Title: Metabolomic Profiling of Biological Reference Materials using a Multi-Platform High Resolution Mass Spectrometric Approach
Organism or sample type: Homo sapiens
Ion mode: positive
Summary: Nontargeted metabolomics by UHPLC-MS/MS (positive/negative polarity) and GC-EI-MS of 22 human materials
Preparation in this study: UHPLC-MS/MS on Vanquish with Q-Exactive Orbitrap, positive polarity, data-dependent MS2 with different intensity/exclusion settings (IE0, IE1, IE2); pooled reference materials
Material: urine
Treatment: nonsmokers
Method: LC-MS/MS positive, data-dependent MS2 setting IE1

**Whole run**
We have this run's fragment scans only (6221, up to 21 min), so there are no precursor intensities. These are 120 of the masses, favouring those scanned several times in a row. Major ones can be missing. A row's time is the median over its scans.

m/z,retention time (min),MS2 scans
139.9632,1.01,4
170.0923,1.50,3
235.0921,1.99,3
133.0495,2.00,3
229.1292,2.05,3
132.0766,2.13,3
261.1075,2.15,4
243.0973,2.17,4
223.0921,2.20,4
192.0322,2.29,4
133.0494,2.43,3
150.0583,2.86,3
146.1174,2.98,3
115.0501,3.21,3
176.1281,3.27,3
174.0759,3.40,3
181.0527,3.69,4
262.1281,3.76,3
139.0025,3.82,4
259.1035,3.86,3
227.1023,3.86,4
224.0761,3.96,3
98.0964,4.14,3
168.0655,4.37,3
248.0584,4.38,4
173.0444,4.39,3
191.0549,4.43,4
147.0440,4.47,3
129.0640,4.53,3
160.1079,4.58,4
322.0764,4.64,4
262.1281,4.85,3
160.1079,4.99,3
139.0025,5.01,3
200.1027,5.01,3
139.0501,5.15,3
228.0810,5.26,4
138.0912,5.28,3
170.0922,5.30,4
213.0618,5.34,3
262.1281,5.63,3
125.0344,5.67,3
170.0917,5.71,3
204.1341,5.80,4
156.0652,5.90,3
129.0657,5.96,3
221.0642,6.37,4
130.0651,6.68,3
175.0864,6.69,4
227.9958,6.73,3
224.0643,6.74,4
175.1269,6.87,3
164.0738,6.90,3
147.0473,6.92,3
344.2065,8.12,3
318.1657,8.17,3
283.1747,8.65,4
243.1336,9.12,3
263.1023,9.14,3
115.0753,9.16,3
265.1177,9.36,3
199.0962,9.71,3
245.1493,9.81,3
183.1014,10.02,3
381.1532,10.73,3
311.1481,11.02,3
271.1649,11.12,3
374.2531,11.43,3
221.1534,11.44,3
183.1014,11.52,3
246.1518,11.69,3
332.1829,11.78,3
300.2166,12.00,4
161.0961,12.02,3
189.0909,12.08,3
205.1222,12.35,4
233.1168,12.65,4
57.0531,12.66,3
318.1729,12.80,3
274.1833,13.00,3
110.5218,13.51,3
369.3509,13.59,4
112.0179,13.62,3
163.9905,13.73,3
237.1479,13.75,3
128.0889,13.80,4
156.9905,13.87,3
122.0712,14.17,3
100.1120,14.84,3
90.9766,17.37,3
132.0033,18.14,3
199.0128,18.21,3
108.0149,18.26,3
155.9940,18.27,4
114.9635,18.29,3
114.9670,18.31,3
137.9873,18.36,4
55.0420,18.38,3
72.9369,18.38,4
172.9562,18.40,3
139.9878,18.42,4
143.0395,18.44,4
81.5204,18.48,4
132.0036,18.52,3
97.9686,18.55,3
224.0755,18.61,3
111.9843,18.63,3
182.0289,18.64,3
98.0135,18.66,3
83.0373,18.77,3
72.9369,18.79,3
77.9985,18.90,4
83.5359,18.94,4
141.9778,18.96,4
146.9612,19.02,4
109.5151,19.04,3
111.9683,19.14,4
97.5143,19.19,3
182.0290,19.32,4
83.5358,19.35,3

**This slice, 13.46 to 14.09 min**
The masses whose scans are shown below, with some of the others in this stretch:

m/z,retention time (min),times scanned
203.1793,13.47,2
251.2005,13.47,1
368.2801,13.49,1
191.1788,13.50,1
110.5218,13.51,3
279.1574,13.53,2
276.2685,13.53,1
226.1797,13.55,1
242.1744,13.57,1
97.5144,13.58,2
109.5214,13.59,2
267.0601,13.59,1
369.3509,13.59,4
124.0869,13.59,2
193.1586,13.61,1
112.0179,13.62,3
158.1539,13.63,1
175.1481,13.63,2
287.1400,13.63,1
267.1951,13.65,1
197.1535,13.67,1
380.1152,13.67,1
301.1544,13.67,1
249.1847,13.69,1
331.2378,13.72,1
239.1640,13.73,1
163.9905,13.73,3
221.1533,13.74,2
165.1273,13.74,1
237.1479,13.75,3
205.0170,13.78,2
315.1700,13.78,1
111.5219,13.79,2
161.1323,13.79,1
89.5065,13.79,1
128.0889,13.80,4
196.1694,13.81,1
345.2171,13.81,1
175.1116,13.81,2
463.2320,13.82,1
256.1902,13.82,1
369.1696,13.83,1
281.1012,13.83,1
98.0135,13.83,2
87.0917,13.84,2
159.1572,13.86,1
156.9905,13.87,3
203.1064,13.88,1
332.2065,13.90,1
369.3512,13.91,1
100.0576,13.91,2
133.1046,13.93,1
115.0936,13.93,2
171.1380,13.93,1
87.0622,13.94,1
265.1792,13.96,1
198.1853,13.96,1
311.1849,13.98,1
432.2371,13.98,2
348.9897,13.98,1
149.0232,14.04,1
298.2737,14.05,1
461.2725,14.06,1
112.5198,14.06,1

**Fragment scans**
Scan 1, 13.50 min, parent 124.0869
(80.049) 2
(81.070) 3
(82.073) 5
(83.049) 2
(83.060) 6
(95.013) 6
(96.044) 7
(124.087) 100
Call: Best ion formula, uncertain: C6H10N3+.

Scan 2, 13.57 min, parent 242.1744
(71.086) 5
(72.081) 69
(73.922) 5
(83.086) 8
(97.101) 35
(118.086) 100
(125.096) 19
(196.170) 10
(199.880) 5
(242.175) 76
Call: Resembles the [M+H-H2O]+ spectrum of 3-hydroxylauroyl valine (CCCCCCCCCC(O)CC(=O)NC(C(=O)O)C(C)C, m/z 298.2377); the precursor differs by -C4H8. 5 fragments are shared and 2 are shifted. Ion formula C13H24NO3+. Treat the relationship as a lead only.
Peaks: 71.086 C5H11+ (loss of C8H13NO3); 72.081 C4H10N+ (loss of C9H14O3); 83.086 C6H11+ (loss of C7H13NO3); 97.101 C7H13+ (loss of C6H11NO3); 118.086 C5H12NO2+ (loss of C8H12O); 125.096 C8H13O+ (loss of C5H11NO2); 196.170 C12H22NO+ (loss of CH2O2); 242.175 precursor

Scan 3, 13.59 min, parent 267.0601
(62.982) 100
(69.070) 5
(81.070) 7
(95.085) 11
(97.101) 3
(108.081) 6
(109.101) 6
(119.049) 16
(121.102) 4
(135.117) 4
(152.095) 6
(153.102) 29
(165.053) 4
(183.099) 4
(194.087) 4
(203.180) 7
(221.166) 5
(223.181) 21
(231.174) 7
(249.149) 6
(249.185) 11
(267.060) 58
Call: Fragments with one fitting formula: 108.081 C7H10N+, 81.070 C6H9+, 69.070 C5H9+.

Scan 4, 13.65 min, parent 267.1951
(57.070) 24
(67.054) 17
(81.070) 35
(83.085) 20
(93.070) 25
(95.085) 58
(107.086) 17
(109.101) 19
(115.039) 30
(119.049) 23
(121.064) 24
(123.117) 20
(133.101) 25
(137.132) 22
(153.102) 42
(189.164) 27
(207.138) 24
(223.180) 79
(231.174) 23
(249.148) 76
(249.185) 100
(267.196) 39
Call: Composition C16H27O3+; not identified further.
Peaks: 57.070 C4H9+; 67.054 C5H7+; 81.070 C6H9+ (loss of C10H18O3); 83.085 C6H11+ (loss of C10H16O3); 93.070 C7H9+ (loss of C9H18O3); 95.085 C7H11+ (loss of C9H16O3); 107.086 C8H11+ (loss of C8H16O3); 109.101 C8H13+ (loss of C8H14O3); 115.039 C5H7O3+ (loss of C11H20); 119.049 C8H7O+; 121.064 C8H9O+ (loss of C8H18O2); 123.117 C9H15+ (loss of C7H12O3); 133.101 C10H13+ (loss of C6H14O3); 137.132 C10H17+ (loss of C6H10O3); 189.164 C14H21+ (loss of C2H6O3); 207.138 C13H19O2+ (loss of C3H8O); 231.174 C16H23O+ (loss of 2 H2O); 249.185 C16H25O2+ (loss of H2O); 267.196 precursor

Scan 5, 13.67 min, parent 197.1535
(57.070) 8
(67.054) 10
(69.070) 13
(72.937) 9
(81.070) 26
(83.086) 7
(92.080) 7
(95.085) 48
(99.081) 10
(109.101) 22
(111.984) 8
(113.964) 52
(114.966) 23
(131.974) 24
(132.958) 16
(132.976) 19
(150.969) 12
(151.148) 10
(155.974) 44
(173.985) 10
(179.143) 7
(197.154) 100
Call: Best ion formula, uncertain: C12H21O2+.

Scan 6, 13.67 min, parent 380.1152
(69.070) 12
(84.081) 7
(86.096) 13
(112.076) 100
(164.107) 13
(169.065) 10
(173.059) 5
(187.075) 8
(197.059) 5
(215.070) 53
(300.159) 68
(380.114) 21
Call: Likely formula C18H21NO6S ([M+H]+, ion C18H22NO6S+).
Candidates for C18H21NO6S [M+H]+, with the chance of each: O=C(C=CC=CC=Cc1ccc(OS(=O)(=O)O)c(O)c1)N1CCCCC1 (in silico) (5%); O=C(C=CC=CC=Cc1ccc(O)c(OS(=O)(=O)O)c1)N1CCCCC1 (in silico) (5%); none of these (90%)
Peaks: 69.070 C5H9+; 84.081 C5H10N+; 86.096 C5H12N+; 112.076 C6H10NO+; 164.107 C10H14NO+; 169.065 C12H9O+; 173.059 C11H9O2+; 187.075 C12H11O2+ (loss of C6H11NO4S); 197.059 C13H9O2+ (loss of C5H13NO4S); 215.070 C13H11O3+ (loss of C5H11NO3S); 300.159 C18H22NO3+ (loss of SO3); 380.114 precursor

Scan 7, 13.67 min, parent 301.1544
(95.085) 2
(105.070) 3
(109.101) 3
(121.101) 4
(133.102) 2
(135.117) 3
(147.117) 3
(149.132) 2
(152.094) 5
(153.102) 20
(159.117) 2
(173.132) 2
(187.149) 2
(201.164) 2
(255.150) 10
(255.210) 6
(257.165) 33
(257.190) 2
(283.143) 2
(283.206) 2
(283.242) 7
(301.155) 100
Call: Likely formula C17H20N2O3 ([M+H]+, ion C17H21N2O3+).
Peaks: 95.085 C7H11+; 105.070 C8H9+ (loss of C9H12N2O3); 109.101 C8H13+ (loss of C9H8N2O3); 121.101 C9H13+ (loss of C8H8N2O3); 133.102 C10H13+ (loss of C7H8N2O3); 135.117 C10H15+ (loss of C7H6N2O3); 147.117 C11H15+ (loss of C6H6N2O3); 149.132 C11H17+ (loss of C6H4N2O3); 152.094 C8H12N2O+•; 153.102 C8H13N2O+ (loss of C9H8O2); 159.117 C12H15+ (loss of C5H6N2O3); 173.132 C13H17+ (loss of C4H4N2O3); 187.149 C14H19+ (loss of C3H2N2O3); 201.164 C15H21+ (loss of C2N2O3); 255.150 C16H19N2O+ (loss of CH2O2); 257.165 C16H21N2O+ (loss of CO2); 283.143 C17H19N2O2+ (loss of H2O); 301.155 precursor

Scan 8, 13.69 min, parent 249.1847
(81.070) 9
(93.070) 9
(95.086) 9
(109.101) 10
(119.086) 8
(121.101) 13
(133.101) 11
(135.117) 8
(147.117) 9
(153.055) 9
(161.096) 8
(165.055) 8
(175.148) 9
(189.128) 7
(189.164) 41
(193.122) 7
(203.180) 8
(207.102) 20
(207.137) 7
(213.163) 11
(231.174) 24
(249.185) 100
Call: Composition C16H25O2+; not identified further.
Peaks: 81.070 C6H9+ (loss of C10H16O2); 93.070 C7H9+ (loss of C9H16O2); 95.086 C7H11+ (loss of C9H14O2); 109.101 C8H13+ (loss of C8H12O2); 119.086 C9H11+ (loss of C7H14O2); 121.101 C9H13+ (loss of C7H12O2); 133.101 C10H13+ (loss of C6H12O2); 135.117 C10H15+ (loss of C6H10O2); 147.117 C11H15+ (loss of C5H10O2); 161.096 C11H13O+ (loss of C5H12O); 175.148 C13H19+ (loss of C3H6O2); 189.128 C13H17O+ (loss of C3H8O); 189.164 C14H21+ (loss of C2H4O2); 193.122 C12H17O2+ (loss of C4H8); 203.180 C15H23+ (loss of CH2O2); 207.137 C13H19O2+ (loss of C3H6); 213.163 C16H21+ (loss of 2 H2O); 231.174 C16H23O+ (loss of H2O); 249.185 precursor

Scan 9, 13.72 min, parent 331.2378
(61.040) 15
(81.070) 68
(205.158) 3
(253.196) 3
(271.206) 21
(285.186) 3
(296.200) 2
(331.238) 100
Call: Likely formula C20H30N2O2 ([M+H]+, ion C20H31N2O2+). Class: Steroids and steroid derivatives.
Candidates for C20H30N2O2 [M+H]+, with the chance of each: 3alpha-ureido-androst-4-en-17-one, CC12CCC3C(CCC4=CC(NC(N)=O)CCC43C)C1CCC2=O (26%); CC12CCCC1C1C(NC(N)=O)CC3=CC(=O)CCC3(C)C1CC2 (7%); CC12CCC(=O)C=C1CCC1C2CCC2(C)C(NC(N)=O)CCC12 (4%); none of these (63%)
Peaks: 81.070 C6H9+; 205.158 C14H21O+ (loss of C6H10N2O); 253.196 C19H25+ (loss of CH6N2O2); 271.206 C19H27O+ (loss of CH4N2O); 285.186 C19H25O2+ (loss of CH6N2); 331.238 precursor

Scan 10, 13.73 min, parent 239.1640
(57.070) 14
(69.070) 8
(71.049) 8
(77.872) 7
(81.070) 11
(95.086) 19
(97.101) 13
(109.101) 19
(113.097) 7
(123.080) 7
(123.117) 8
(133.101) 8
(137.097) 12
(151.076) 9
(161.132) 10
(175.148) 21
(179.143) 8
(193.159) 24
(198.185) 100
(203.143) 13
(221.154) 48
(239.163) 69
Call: Mass differences fit H2O to 221.154, 2 H2O to 203.143, CH2O2 to 193.159, CH2O2 + H2O to 175.148. Fragments with one fitting formula: 161.132 C12H17+, 137.097 C9H13O+, 133.101 C10H13+, 123.117 C9H15+, 123.080 C8H11O+, 109.101 C8H13+, 97.101 C7H13+, 95.086 C7H11+, 81.070 C6H9+, 71.049 C4H7O+, 69.070 C5H9+, 57.070 C4H9+.

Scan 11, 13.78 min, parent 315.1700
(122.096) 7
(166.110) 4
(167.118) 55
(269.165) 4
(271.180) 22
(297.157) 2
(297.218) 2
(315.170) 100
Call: Likely formula C18H22N2O3 ([M+H]+, ion C18H23N2O3+).
Peaks: 122.096 C8H12N+ (loss of C10H11NO3); 167.118 C9H15N2O+ (loss of C9H8O2); 269.165 C17H21N2O+ (loss of CH2O2); 271.180 C17H23N2O+ (loss of CO2); 315.170 precursor

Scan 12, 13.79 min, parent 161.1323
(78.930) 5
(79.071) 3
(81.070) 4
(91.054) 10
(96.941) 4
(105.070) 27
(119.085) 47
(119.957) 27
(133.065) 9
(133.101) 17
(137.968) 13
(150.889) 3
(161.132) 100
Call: Composition C12H17+; not identified further.
Candidates for C12H18O [M+H-H2O]+, with the chance of each: CC1(C)C2CC=C(C3(O)CC3)C1C2 (6%); 2-ethenyl-6-ethylidenebicyclo[2.2.2]octan-2-ol, C=CC1(O)CC2CCC1C(=CC)C2 (6%); none of these (88%)
Peaks: 81.070 C6H9+ (loss of C6H8); 91.054 C7H7+ (loss of C5H10); 105.070 C8H9+ (loss of C4H8); 119.085 C9H11+ (loss of C3H6); 133.101 C10H13+ (loss of C2H4); 161.132 precursor

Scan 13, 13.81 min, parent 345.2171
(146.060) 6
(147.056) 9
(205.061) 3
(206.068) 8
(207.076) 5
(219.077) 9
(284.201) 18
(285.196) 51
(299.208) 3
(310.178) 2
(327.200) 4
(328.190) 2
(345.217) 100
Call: Likely formula C20H28N2O3 ([M+H]+, ion C20H29N2O3+).
Peaks: 146.060 C9H8NO+ (loss of C11H21NO2); 147.056 C8H7N2O+ (loss of C12H22O2); 205.061 C10H9N2O3+ (loss of C10H20); 206.068 C10H10N2O3+•; 207.076 C10H11N2O3+ (loss of C10H18); 219.077 C11H11N2O3+ (loss of C9H18); 284.201 C19H26NO+ (loss of CH3NO2); 285.196 C18H25N2O+ (loss of C2H4O2); 328.190 C20H26NO3+ (loss of NH3); 345.217 precursor

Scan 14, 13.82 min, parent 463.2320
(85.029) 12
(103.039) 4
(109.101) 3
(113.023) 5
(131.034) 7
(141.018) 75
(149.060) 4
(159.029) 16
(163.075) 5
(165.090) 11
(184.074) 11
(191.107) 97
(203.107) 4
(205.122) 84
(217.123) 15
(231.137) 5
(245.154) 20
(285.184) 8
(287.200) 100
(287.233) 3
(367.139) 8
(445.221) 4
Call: Composition C25H35O8+; not identified further.
Peaks: 85.029 C4H5O2+; 103.039 C4H7O3+; 113.023 C5H5O3+; 131.034 C5H7O4+; 141.018 C6H5O4+; 149.060 C9H9O2+; 159.029 C6H7O5+; 163.075 C10H11O2+; 165.090 C10H13O2+; 191.107 C12H15O2+; 205.122 C13H17O2+; 217.123 C14H17O2+; 231.137 C15H19O2+; 245.154 C16H21O2+; 285.184 C19H25O2+ (loss of C6H10O6); 287.200 C19H27O2+ (loss of C6H8O6); 367.139 C18H23O8+ (loss of C7H12); 445.221 C25H33O7+ (loss of H2O)

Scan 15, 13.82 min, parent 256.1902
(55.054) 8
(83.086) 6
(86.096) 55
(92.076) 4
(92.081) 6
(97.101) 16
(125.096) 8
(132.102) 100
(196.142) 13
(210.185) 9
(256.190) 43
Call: Likely formula C14H25NO3 ([M+H]+, ion C14H26NO3+). Class: Carboxylic acids and derivatives.
Peaks: 55.054 C4H7+; 83.086 C6H11+ (loss of C8H15NO3); 86.096 C5H12N+ (loss of C9H14O3); 97.101 C7H13+ (loss of C7H13NO3); 125.096 C8H13O+ (loss of C6H13NO2); 132.102 C6H14NO2+ (loss of C8H12O); 210.185 C13H24NO+ (loss of CH2O2); 256.190 precursor

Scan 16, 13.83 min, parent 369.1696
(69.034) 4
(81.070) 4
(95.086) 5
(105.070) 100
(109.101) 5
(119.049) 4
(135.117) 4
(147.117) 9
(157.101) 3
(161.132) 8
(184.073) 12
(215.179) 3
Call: Composition C22H25O5+; not identified further.
Peaks: 69.034 C4H5O+; 95.086 C7H11+; 105.070 C8H9+; 109.101 C8H13+; 119.049 C8H7O+; 135.117 C10H15+; 147.117 C11H15+; 161.132 C12H17+

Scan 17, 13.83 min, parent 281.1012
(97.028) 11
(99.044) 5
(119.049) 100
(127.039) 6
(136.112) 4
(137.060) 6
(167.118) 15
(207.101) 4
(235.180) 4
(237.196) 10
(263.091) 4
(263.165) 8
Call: Composition C14H17O6+; not identified further.
Peaks: 97.028 C5H5O2+ (loss of C9H12O4); 99.044 C5H7O2+ (loss of C9H10O4); 119.049 C8H7O+ (loss of C6H10O5); 127.039 C6H7O3+ (loss of C8H10O3); 137.060 C8H9O2+ (loss of C6H8O4)

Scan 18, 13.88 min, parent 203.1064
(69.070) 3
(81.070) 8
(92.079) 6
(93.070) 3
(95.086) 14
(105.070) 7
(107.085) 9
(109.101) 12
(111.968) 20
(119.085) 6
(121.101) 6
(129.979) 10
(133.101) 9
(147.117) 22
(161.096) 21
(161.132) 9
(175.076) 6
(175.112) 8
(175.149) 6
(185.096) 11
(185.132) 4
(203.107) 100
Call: Composition C13H15O2+; not identified further.
Peaks: 69.070 C5H9+ (loss of C8H6O2); 81.070 C6H9+ (loss of C7H6O2); 93.070 C7H9+ (loss of C6H6O2); 95.086 C7H11+ (loss of C6H4O2); 105.070 C8H9+ (loss of C5H6O2); 107.085 C8H11+ (loss of C5H4O2); 119.085 C9H11+ (loss of C4H4O2); 121.101 C9H13+ (loss of C4H2O2); 133.101 C10H13+ (loss of C3H2O2); 147.117 C11H15+ (loss of C2O2); 161.096 C11H13O+ (loss of C2H2O); 175.076 C11H11O2+ (loss of C2H4); 175.112 C12H15O+ (loss of CO); 185.096 C13H13O+ (loss of H2O); 203.107 precursor

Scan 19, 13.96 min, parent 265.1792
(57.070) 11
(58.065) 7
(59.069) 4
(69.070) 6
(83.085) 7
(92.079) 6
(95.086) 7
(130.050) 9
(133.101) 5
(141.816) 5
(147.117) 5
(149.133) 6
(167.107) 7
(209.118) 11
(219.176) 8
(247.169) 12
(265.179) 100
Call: Composition C16H25O3+; not identified further.
Peaks: 57.070 C4H9+; 69.070 C5H9+ (loss of C11H16O3); 83.085 C6H11+ (loss of C10H14O3); 95.086 C7H11+ (loss of C9H14O3); 133.101 C10H13+ (loss of C6H12O3); 147.117 C11H15+ (loss of C5H10O3); 149.133 C11H17+ (loss of C5H8O3); 167.107 C10H15O2+ (loss of C6H10O); 209.118 C12H17O3+ (loss of C4H8); 247.169 C16H23O2+ (loss of H2O); 265.179 precursor

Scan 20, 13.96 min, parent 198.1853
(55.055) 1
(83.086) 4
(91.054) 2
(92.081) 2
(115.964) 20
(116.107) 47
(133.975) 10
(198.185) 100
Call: Likely formula C12H23NO ([M+H]+, ion C12H24NO+).
Candidates for C12H23NO [M+H]+, with the chance of each: N-cyclohexylhexanamide, CCCCCC(=O)NC1CCCCC1 (25%); none of these (75%)
Peaks: 83.086 C6H11+ (loss of C6H13NO); 91.054 C7H7+; 116.107 C6H14NO+ (loss of C6H10); 198.185 precursor

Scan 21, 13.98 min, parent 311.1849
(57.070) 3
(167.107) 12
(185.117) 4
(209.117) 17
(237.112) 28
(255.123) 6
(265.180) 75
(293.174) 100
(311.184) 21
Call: Composition C17H27O5+; not identified further.
Peaks: 167.107 C10H15O2+ (loss of C7H12O3); 185.117 C10H17O3+ (loss of C7H10O2); 209.117 C12H17O3+ (loss of C5H10O2); 237.112 C13H17O4+ (loss of C4H10O); 255.123 C13H19O5+ (loss of C4H8); 265.180 C16H25O3+ (loss of CH2O2); 293.174 C17H25O4+ (loss of H2O); 311.184 precursor

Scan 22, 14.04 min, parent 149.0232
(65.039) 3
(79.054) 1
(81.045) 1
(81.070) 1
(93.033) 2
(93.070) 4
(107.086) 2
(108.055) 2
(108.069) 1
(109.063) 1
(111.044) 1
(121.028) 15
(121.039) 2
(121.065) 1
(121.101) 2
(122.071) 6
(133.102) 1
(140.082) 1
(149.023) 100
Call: Composition C8H5O3+; not identified further.
Peaks: 65.039 C5H5+ (loss of C3O3); 93.033 C6H5O+ (loss of C2O2); 121.028 C7H5O2+ (loss of CO); 149.023 precursor

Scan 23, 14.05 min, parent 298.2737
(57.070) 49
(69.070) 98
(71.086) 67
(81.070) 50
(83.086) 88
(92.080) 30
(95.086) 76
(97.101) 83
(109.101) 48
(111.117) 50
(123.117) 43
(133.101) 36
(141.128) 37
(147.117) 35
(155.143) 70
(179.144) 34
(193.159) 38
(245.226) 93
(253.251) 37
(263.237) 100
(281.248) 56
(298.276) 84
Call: Composition C18H36NO2+; not identified further.
Peaks: 57.070 C4H9+; 69.070 C5H9+; 71.086 C5H11+; 81.070 C6H9+; 83.086 C6H11+; 95.086 C7H11+; 97.101 C7H13+; 109.101 C8H13+ (loss of C10H23NO2); 111.117 C8H15+ (loss of C10H21NO2); 123.117 C9H15+ (loss of C9H21NO2); 133.101 C10H13+; 141.128 C9H17O+ (loss of C9H19NO); 147.117 C11H15+; 155.143 C10H19O+ (loss of C8H17NO); 245.226 C18H29+ (loss of 2 H2O + NH3); 263.237 C18H31O+ (loss of H2O + NH3); 281.248 C18H33O2+ (loss of NH3); 298.276 precursor

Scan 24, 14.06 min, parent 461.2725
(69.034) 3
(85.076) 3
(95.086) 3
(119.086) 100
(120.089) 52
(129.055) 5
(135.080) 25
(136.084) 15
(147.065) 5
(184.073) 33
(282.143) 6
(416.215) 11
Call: Mass differences fit C2H7N to 416.215. Fragments with one fitting formula: 135.080 C9H11O+, 119.086 C9H11+.

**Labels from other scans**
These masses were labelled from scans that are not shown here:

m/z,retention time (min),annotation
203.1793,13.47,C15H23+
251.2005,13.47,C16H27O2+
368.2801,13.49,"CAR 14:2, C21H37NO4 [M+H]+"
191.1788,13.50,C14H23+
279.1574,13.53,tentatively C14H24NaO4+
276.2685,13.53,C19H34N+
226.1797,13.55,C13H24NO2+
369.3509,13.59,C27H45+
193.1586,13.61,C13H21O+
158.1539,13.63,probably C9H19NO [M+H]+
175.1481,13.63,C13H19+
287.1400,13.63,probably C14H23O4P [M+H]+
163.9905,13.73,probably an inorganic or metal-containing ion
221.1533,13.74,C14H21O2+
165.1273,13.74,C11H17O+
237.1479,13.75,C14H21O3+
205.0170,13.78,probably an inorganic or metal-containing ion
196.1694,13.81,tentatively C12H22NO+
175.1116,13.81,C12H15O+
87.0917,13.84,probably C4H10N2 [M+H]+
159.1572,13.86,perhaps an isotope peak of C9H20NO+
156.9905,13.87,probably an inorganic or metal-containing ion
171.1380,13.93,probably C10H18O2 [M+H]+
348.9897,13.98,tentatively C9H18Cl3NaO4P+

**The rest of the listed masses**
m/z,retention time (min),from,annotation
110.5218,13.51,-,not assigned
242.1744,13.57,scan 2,C13H24NO3+
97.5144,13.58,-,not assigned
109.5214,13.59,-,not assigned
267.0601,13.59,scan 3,not assigned
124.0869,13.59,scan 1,tentatively C6H10N3+
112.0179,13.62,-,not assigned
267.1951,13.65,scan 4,C16H27O3+
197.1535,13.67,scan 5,tentatively C12H21O2+
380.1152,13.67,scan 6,probably C18H21NO6S [M+H]+
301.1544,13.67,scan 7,probably C17H20N2O3 [M+H]+
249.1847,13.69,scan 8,C16H25O2+
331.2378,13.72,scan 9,probably C20H30N2O2 [M+H]+
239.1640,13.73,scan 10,not assigned
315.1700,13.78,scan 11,probably C18H22N2O3 [M+H]+
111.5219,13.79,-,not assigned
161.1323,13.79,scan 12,C12H17+
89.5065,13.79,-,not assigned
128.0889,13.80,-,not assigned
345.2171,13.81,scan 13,probably C20H28N2O3 [M+H]+
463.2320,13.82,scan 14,C25H35O8+
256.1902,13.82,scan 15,probably C14H25NO3 [M+H]+
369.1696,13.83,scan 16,C22H25O5+
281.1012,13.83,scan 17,C14H17O6+
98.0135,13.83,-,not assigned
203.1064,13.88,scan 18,C13H15O2+
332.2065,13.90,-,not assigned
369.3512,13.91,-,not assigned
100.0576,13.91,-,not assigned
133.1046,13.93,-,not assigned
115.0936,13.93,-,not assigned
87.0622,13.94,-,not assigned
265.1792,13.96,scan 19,C16H25O3+
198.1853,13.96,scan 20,probably C12H23NO [M+H]+
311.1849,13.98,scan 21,C17H27O5+
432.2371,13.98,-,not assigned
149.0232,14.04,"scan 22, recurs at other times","C8H5O3+ (perhaps background, or a peak's tail)"
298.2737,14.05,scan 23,C18H36NO2+
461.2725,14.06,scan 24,not assigned
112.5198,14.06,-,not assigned